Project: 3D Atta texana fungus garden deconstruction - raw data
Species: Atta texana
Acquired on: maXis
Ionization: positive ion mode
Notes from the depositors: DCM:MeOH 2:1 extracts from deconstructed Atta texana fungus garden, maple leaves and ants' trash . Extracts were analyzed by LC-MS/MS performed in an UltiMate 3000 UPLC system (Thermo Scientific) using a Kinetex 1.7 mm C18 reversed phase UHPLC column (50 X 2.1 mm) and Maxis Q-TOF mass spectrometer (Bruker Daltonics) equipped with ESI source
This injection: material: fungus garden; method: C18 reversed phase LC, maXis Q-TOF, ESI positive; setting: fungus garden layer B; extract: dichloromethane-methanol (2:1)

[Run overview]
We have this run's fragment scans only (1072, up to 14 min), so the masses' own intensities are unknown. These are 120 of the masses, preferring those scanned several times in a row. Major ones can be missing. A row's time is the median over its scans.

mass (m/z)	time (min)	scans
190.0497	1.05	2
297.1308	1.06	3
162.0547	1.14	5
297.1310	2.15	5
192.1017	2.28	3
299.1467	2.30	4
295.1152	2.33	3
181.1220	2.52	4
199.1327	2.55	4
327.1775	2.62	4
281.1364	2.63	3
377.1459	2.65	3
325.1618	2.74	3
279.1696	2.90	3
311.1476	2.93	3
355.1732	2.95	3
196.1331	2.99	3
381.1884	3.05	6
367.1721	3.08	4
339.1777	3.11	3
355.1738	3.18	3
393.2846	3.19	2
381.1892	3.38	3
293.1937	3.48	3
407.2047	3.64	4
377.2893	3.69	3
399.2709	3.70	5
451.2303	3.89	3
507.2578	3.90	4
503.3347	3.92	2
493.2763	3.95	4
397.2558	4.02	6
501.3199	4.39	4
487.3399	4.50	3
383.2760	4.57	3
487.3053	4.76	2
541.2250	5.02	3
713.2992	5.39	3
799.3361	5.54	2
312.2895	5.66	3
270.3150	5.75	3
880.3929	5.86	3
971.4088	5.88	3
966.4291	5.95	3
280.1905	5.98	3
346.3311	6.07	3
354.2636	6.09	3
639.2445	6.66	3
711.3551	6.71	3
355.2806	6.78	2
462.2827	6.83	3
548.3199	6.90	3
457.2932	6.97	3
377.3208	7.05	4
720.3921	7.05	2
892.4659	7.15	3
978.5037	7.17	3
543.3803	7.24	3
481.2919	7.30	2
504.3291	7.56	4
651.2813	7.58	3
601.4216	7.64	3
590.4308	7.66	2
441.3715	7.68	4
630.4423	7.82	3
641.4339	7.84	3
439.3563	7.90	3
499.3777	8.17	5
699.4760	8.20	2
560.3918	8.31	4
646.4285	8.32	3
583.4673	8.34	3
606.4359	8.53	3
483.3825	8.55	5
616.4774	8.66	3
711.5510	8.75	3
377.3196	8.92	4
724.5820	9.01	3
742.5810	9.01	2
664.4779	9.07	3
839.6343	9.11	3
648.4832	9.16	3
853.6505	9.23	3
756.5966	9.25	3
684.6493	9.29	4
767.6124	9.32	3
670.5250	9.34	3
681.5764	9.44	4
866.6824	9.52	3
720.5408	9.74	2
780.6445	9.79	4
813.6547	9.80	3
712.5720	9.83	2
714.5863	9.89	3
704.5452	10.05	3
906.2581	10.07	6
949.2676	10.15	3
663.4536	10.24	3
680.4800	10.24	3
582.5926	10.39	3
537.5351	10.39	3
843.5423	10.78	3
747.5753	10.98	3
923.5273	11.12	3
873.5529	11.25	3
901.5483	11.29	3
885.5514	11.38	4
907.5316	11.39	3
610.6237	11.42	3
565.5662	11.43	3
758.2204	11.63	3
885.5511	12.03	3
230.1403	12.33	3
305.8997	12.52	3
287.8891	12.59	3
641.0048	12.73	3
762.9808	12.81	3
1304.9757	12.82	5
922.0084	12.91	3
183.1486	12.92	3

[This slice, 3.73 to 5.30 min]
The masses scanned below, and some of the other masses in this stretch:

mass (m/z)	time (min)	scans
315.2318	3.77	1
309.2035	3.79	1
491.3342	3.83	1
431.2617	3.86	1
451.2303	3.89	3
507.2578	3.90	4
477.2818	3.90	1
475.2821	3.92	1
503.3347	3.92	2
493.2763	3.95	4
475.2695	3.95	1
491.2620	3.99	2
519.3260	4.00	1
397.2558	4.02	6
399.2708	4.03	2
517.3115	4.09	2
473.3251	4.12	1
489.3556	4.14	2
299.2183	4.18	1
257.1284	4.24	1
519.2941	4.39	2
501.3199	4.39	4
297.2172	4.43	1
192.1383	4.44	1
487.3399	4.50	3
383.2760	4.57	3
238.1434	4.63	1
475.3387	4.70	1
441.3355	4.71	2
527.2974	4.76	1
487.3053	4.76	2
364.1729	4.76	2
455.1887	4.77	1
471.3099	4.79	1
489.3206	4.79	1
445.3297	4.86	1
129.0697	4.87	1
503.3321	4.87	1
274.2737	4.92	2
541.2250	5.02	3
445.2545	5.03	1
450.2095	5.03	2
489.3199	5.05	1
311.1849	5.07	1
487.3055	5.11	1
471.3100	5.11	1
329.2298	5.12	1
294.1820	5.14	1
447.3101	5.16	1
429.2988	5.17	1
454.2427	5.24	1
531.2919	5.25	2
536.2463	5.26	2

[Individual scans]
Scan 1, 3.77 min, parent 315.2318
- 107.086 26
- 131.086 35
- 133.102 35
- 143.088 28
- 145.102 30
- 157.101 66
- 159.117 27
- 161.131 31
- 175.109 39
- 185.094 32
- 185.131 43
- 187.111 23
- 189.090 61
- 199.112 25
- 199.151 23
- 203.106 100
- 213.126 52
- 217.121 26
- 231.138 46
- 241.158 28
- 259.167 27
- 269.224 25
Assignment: Ion formula C21H31O2+; adduct and structure open. Estimated probability 0.98.
Assigned peaks:
  241.158 C17H21O+ (C4H10O lost)
  231.138 C15H19O2+ (C6H12 lost)
  217.121 C14H17O2+ (C7H14 lost)
  203.106 C13H15O2+
  199.112 C14H15O+
  189.090 C12H13O2+
  187.111 C13H15O+
  185.131 C14H17+
  159.117 C12H15+
  157.101 C12H13+
  145.102 C11H13+
  133.102 C10H13+
  107.086 C8H11+

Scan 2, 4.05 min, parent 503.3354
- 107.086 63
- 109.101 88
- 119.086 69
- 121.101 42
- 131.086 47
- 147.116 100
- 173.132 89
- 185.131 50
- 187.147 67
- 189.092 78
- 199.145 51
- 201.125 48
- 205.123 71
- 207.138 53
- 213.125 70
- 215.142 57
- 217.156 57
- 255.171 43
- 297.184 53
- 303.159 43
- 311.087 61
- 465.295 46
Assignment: Ion formula C30H47O6+; adduct and structure open. Estimated probability 0.94.
Assigned peaks:
  303.159 C18H23O4+
  297.184 C20H25O2+
  215.142 C15H19O+
  207.138 C13H19O2+
  205.123 C13H17O2+
  189.092 C12H13O2+
  187.147 C14H19+
  173.132 C13H17+
  147.116 C11H15+
  121.101 C9H13+
  119.086 C9H11+
  109.101 C8H13+
  107.086 C8H11+

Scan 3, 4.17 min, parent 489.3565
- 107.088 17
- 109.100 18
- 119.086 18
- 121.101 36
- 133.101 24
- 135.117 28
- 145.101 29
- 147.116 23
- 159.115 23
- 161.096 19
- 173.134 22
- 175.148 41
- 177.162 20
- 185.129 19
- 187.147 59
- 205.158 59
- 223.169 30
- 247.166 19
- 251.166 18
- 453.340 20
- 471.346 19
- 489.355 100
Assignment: Ion formula C30H49O5+; adduct and structure open. Estimated probability 1.00. Class: Prenol lipids.
Assigned peaks:
  489.355 C30H49O5+ precursor
  471.346 C30H47O4+ (H2O lost)
  223.169 C14H23O2+
  205.158 C14H21O+
  187.147 C14H19+
  175.148 C13H19+
  161.096 C11H13O+
  147.116 C11H15+
  145.101 C11H13+
  135.117 C10H15+
  133.101 C10H13+
  121.101 C9H13+
  119.086 C9H11+
  109.100 C8H13+

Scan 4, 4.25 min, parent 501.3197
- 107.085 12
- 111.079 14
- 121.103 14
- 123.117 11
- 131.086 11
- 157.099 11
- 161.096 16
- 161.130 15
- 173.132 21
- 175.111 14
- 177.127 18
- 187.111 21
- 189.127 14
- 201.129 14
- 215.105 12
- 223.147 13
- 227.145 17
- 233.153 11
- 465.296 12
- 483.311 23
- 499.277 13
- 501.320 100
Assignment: Ion formula C30H45O6+; adduct and structure open. Estimated probability 0.95.
Assigned peaks:
  501.320 C30H45O6+ precursor
  483.311 C30H43O5+ (H2O lost)
  233.153 C15H21O2+
  223.147 C17H19+
  189.127 C13H17O+
  187.111 C13H15O+
  177.127 C12H17O+
  175.111 C12H15O+
  173.132 C13H17+
  161.096 C11H13O+
  131.086 C10H11+
  123.117 C9H15+
  107.085 C8H11+

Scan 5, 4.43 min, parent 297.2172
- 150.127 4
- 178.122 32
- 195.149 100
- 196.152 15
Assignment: C16H29N2O3+; most likely C16H28N2O3 as [M+H]+. No structure assigned. Estimated probability 0.79.
Assigned peaks:
  195.149 C11H19N2O+
  178.122 C11H16NO+
  150.127 C10H16N+

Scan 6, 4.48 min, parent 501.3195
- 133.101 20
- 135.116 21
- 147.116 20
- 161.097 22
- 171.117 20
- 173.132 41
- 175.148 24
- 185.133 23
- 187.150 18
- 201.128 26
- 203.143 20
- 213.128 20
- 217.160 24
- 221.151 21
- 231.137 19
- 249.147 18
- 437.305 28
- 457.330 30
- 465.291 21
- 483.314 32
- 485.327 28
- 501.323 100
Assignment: Ion formula C30H45O6+; adduct and structure open. Estimated probability 0.99.
Assigned peaks:
  501.323 C30H45O6+ precursor
  457.330 C29H45O4+ (CO2 lost)
  437.305 C29H41O3+ (CH2O2 + H2O lost)
  213.128 C15H17O+
  203.143 C14H19O+
  201.128 C14H17O+
  185.133 C14H17+
  175.148 C13H19+
  173.132 C13H17+
  171.117 C13H15+
  147.116 C11H15+
  135.116 C10H15+
  133.101 C10H13+

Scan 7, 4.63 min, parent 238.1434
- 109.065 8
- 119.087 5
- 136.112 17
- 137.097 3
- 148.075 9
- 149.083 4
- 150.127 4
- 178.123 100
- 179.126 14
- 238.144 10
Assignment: C13H20NO3+; most likely C13H19NO3 as [M+H]+. No structure assigned. Estimated probability 0.89.
Assigned peaks:
  238.144 C13H20NO3+ precursor
  178.123 C11H16NO+ (C2H4O2 lost)
  148.075 C9H10NO+ (C4H10O2 lost)
  136.112 C9H14N+
  109.065 C7H9O+

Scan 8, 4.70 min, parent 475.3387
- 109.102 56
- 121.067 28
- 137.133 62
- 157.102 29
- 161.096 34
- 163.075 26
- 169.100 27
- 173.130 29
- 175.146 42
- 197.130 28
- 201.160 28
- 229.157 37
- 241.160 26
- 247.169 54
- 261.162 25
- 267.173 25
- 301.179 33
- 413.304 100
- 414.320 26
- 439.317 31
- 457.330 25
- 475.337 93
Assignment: Mass differences fit 2 H2O to 439.317. Small ions: 169.100 C13H13+, 109.102 C8H13+.

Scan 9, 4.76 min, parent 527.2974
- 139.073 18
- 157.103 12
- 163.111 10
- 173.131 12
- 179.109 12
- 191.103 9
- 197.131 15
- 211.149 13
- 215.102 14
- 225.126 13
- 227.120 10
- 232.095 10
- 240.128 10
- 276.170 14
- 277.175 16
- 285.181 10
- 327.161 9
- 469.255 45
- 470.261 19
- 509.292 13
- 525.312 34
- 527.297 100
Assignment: Best ion formula, uncertain: C29H44NaO7+.

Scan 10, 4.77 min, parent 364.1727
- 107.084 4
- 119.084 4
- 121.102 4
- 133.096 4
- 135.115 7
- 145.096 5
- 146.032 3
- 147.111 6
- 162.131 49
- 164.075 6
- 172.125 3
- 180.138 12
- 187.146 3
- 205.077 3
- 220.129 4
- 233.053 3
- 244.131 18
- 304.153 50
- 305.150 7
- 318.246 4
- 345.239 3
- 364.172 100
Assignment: Best ion formula, uncertain: C17H27NNaO6+. This scan alone may not settle the call. Estimated probability 0.71.
Assigned peaks:
  364.172 C17H27NNaO6+ precursor
  244.131 C13H19NNaO2+
  180.138 C11H18NO+
  121.102 C9H13+
  107.084 C8H11+

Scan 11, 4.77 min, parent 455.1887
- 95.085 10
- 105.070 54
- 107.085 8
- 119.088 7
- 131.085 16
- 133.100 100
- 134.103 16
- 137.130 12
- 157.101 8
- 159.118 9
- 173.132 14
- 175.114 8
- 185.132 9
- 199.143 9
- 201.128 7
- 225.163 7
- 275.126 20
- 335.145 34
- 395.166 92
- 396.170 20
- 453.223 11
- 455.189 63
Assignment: C20H32NaO10+; most likely C20H32O10 as [M+Na]+. No structure assigned. Estimated probability 0.82.
Assigned peaks:
  455.189 C20H32NaO10+ precursor
  395.166 C18H28NaO8+ (C2H4O2 lost)
  335.145 C16H24NaO6+
  275.126 C14H20NaO4+
  225.163 C17H21+
  201.128 C14H17O+
  185.132 C14H17+
  173.132 C13H17+
  157.101 C12H13+
  133.100 C10H13+
  131.085 C10H11+
  107.085 C8H11+
  105.070 C8H9+
  95.085 C7H11+

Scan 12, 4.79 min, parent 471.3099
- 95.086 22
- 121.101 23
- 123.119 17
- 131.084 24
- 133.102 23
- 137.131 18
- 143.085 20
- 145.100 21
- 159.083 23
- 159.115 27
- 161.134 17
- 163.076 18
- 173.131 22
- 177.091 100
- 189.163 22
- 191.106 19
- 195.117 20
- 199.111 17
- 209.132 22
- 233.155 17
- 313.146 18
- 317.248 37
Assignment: Best ion formula, uncertain: C29H43O5+. Estimated probability 0.85.
Assigned peaks:
  317.248 C21H33O2+
  233.155 C15H21O2+
  209.132 C16H17+
  199.111 C14H15O+
  195.117 C15H15+
  191.106 C12H15O2+
  189.163 C14H21+
  177.091 C11H13O2+
  163.076 C10H11O2+
  143.085 C11H11+
  121.101 C9H13+
  95.086 C7H11+

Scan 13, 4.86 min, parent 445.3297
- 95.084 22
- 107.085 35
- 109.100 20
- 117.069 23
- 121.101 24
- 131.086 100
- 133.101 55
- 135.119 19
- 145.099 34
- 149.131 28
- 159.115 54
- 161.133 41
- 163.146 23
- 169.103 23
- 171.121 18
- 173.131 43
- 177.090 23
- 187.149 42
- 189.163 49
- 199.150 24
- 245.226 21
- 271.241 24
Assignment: Best ion formula, uncertain: C28H45O4+. This scan alone may not settle the call.

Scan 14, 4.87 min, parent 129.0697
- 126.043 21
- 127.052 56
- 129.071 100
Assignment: Ion formula C10H9+; adduct and structure open. This scan alone may not settle the call.

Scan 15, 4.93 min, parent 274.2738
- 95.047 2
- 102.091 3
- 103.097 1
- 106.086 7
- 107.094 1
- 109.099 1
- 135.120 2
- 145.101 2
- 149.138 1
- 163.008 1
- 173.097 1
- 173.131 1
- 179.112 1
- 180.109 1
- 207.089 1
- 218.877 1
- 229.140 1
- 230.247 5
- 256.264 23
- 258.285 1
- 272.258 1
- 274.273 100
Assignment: Ion formula C16H36NO2+; adduct and structure open. Estimated probability 0.99.
Structure candidates, most likely first:
  Palmitic acid, CCCCCCCCCCCCCCCC(=O)O as [M+NH4]+ (0.25)
  Lauryldiethanolamine, CCCCCCCCCCCCN(CCO)CCO as [M+H]+ (0.06)
  not listed (0.69)
Assigned peaks:
  274.273 C16H36NO2+ precursor
  256.264 C16H34NO+ (H2O lost)
  230.247 C14H32NO+ (C2H4O lost)
  106.086 C4H12NO2+
  102.091 C5H12NO+

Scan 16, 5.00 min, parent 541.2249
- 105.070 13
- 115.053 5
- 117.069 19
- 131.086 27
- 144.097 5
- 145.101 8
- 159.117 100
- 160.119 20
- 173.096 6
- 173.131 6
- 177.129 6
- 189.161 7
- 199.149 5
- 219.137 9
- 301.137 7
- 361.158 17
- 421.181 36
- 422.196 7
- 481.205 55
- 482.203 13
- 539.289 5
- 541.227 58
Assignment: Best ion formula, uncertain: C24H38NaO12+. This scan alone may not settle the call. Estimated probability 0.74.
Assigned peaks:
  541.227 C24H38NaO12+ precursor
  481.205 C22H34NaO10+ (C2H4O2 lost)
  421.181 C20H30NaO8+
  219.137 C14H19O2+
  199.149 C15H19+
  173.131 C13H17+
  173.096 C12H13O+
  159.117 C12H15+
  145.101 C11H13+
  131.086 C10H11+
  117.069 C9H9+
  105.070 C8H9+

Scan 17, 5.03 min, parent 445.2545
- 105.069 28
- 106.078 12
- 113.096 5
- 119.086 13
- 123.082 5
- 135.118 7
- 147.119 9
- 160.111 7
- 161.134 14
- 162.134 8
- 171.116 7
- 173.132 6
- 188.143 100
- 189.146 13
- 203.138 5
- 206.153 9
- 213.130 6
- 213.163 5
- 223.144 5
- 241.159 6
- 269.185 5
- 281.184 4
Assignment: Small ions: 173.132 C13H17+, 160.111 C11H14N+, 105.069 C8H9+.

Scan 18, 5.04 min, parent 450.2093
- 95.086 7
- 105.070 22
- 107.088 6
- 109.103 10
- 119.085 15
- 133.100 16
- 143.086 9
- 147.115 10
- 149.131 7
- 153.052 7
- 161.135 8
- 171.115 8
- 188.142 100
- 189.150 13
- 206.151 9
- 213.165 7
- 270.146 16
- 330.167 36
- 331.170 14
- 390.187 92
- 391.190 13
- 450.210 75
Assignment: Mass differences fit C2H4O2 to 390.187, C6H12O6 to 270.146. Small ions: 143.086 C11H11+, 119.085 C9H11+, 105.070 C8H9+, 95.086 C7H11+.

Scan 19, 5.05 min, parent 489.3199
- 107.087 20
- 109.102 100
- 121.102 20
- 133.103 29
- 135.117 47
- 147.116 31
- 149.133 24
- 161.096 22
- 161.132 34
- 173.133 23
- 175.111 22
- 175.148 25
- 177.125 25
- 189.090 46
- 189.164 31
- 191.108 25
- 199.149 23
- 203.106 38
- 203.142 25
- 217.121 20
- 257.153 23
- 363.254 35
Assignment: C29H45O6+; most likely C29H44O6 as [M+H]+. No structure assigned. Estimated probability 0.73.
Structure candidates for C29H44O6 [M+H]+, most likely first:
  CC1(C)CCC2(C(=O)O)CCC3=C(CCC4C3(C)CCC3C4(C)CC(O)C(O)C3(C)C(=O)O)C2C1 (0.10)
  antcin K, C=C(CCC(C)C1CCC2C3=C(C(=O)CC21C)C1(C)CCC(O)C(C)(O)C1CC3O)C(C)C(=O)O (0.06)
  not listed (0.84)
Assigned peaks:
  363.254 C22H35O4+
  257.153 C17H21O2+
  217.121 C14H17O2+
  203.142 C14H19O+
  203.106 C13H15O2+
  189.164 C14H21+
  189.090 C12H13O2+
  175.148 C13H19+
  175.111 C12H15O+
  173.133 C13H17+
  161.132 C12H17+
  161.096 C11H13O+
  149.133 C11H17+
  147.116 C11H15+
  135.117 C10H15+
  121.102 C9H13+
  109.102 C8H13+

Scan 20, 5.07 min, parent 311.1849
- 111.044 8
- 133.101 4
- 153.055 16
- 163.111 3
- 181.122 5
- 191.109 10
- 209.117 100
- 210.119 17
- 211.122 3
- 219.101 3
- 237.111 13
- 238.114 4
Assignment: C17H27O5+; most likely C17H26O5 as [M+H]+. No structure assigned. Estimated probability 0.88.
Assigned peaks:
  237.111 C13H17O4+ (C4H10O lost)
  209.117 C12H17O3+
  181.122 C11H17O2+
  153.055 C8H9O3+
  111.044 C6H7O2+

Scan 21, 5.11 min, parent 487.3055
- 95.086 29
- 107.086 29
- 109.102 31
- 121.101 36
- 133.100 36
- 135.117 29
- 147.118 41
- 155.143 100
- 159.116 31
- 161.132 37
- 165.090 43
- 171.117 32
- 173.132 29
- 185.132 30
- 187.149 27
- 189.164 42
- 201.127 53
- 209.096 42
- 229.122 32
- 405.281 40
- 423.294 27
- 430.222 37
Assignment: Best ion formula, uncertain: C29H43O6+. This scan alone may not settle the call. Estimated probability 0.88.
Assigned peaks:
  229.122 C15H17O2+
  209.096 C15H13O+
  201.127 C14H17O+
  189.164 C14H21+
  185.132 C14H17+
  173.132 C13H17+
  171.117 C13H15+
  165.090 C10H13O2+
  161.132 C12H17+
  159.116 C12H15+
  155.143 C10H19O+
  135.117 C10H15+
  133.100 C10H13+
  121.101 C9H13+
  109.102 C8H13+
  107.086 C8H11+
  95.086 C7H11+

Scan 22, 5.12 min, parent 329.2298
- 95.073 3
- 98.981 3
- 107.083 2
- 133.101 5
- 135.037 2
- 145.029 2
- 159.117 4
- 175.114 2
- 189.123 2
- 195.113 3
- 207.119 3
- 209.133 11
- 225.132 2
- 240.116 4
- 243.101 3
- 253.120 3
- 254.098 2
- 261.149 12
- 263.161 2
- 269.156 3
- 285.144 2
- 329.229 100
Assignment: Small ions: 159.117 C12H15+, 133.101 C10H13+.

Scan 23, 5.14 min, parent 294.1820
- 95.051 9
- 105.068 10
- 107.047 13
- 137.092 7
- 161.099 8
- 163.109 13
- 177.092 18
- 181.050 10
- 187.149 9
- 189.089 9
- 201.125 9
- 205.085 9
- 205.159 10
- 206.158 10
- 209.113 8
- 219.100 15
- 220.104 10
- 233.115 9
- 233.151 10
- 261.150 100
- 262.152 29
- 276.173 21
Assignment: No confident match or formula.

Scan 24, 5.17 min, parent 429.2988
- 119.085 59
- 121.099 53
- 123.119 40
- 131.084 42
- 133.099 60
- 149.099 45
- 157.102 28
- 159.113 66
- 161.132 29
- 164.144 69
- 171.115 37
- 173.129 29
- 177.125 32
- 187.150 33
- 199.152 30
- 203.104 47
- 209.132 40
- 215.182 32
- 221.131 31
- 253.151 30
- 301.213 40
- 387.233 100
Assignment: Best ion formula, uncertain: C27H41O4+.

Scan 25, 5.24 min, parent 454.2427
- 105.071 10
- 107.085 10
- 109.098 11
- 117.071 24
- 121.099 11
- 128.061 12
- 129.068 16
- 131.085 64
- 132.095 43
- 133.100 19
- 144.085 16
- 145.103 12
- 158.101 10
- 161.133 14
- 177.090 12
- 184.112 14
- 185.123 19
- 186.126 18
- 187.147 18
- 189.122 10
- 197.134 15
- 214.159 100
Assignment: Ion formula C23H36NO8+; adduct and structure open. Estimated probability 0.93.
Assigned peaks:
  214.159 C15H20N+
  184.112 C13H14N+
  161.133 C12H17+
  131.085 C10H11+
  128.061 C10H8+•
  117.071 C9H9+
  107.085 C8H11+

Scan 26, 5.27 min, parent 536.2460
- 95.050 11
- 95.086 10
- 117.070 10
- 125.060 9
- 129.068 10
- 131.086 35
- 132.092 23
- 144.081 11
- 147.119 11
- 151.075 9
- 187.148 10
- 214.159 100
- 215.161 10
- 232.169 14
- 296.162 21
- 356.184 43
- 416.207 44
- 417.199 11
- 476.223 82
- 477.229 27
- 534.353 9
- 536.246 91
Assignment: Mass differences fit C6H12O6 to 356.184. Small ions: 144.081 C10H10N+, 131.086 C10H11+, 125.060 C7H9O2+, 117.070 C9H9+, 95.086 C7H11+.

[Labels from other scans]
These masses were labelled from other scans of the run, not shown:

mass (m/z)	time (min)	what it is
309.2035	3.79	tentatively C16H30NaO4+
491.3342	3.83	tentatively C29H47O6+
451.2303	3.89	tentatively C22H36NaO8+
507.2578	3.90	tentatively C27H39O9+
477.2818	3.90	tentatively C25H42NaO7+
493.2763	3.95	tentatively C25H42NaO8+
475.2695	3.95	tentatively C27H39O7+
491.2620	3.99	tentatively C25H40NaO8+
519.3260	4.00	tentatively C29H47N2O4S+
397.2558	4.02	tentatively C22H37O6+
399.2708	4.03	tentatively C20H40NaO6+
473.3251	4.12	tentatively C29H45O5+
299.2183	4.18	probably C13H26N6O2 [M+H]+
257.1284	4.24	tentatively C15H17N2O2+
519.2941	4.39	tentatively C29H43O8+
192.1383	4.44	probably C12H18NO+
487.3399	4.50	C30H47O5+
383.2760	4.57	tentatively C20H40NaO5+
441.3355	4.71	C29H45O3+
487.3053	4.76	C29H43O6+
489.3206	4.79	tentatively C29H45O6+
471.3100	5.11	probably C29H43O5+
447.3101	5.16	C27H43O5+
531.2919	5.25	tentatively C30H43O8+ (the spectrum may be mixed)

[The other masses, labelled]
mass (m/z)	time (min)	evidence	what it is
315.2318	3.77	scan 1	C21H31O2+
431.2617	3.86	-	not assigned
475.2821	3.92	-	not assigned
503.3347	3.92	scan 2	C30H47O6+
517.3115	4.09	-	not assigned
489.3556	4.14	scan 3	C30H49O5+
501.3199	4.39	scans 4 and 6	C30H45O6+
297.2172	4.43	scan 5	probably C16H28N2O3 [M+H]+
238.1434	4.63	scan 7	probably C13H19NO3 [M+H]+
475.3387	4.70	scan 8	not assigned
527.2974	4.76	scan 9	tentatively C29H44NaO7+
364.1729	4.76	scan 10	tentatively C17H27NNaO6+
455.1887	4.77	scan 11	probably C20H32O10 [M+Na]+
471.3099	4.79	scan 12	tentatively C29H43O5+
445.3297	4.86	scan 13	tentatively C28H45O4+
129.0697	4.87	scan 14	probably C10H9+
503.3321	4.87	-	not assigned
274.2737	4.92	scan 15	C16H36NO2+
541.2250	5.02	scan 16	tentatively C24H38NaO12+
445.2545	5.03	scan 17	not assigned
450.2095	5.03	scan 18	not assigned
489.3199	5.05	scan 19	probably C29H44O6 [M+H]+
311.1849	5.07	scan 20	probably C17H26O5 [M+H]+
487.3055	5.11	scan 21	tentatively C29H43O6+
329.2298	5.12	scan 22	not assigned
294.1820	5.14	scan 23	not assigned
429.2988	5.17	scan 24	tentatively C27H41O4+
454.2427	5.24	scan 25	C23H36NO8+
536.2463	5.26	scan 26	not assigned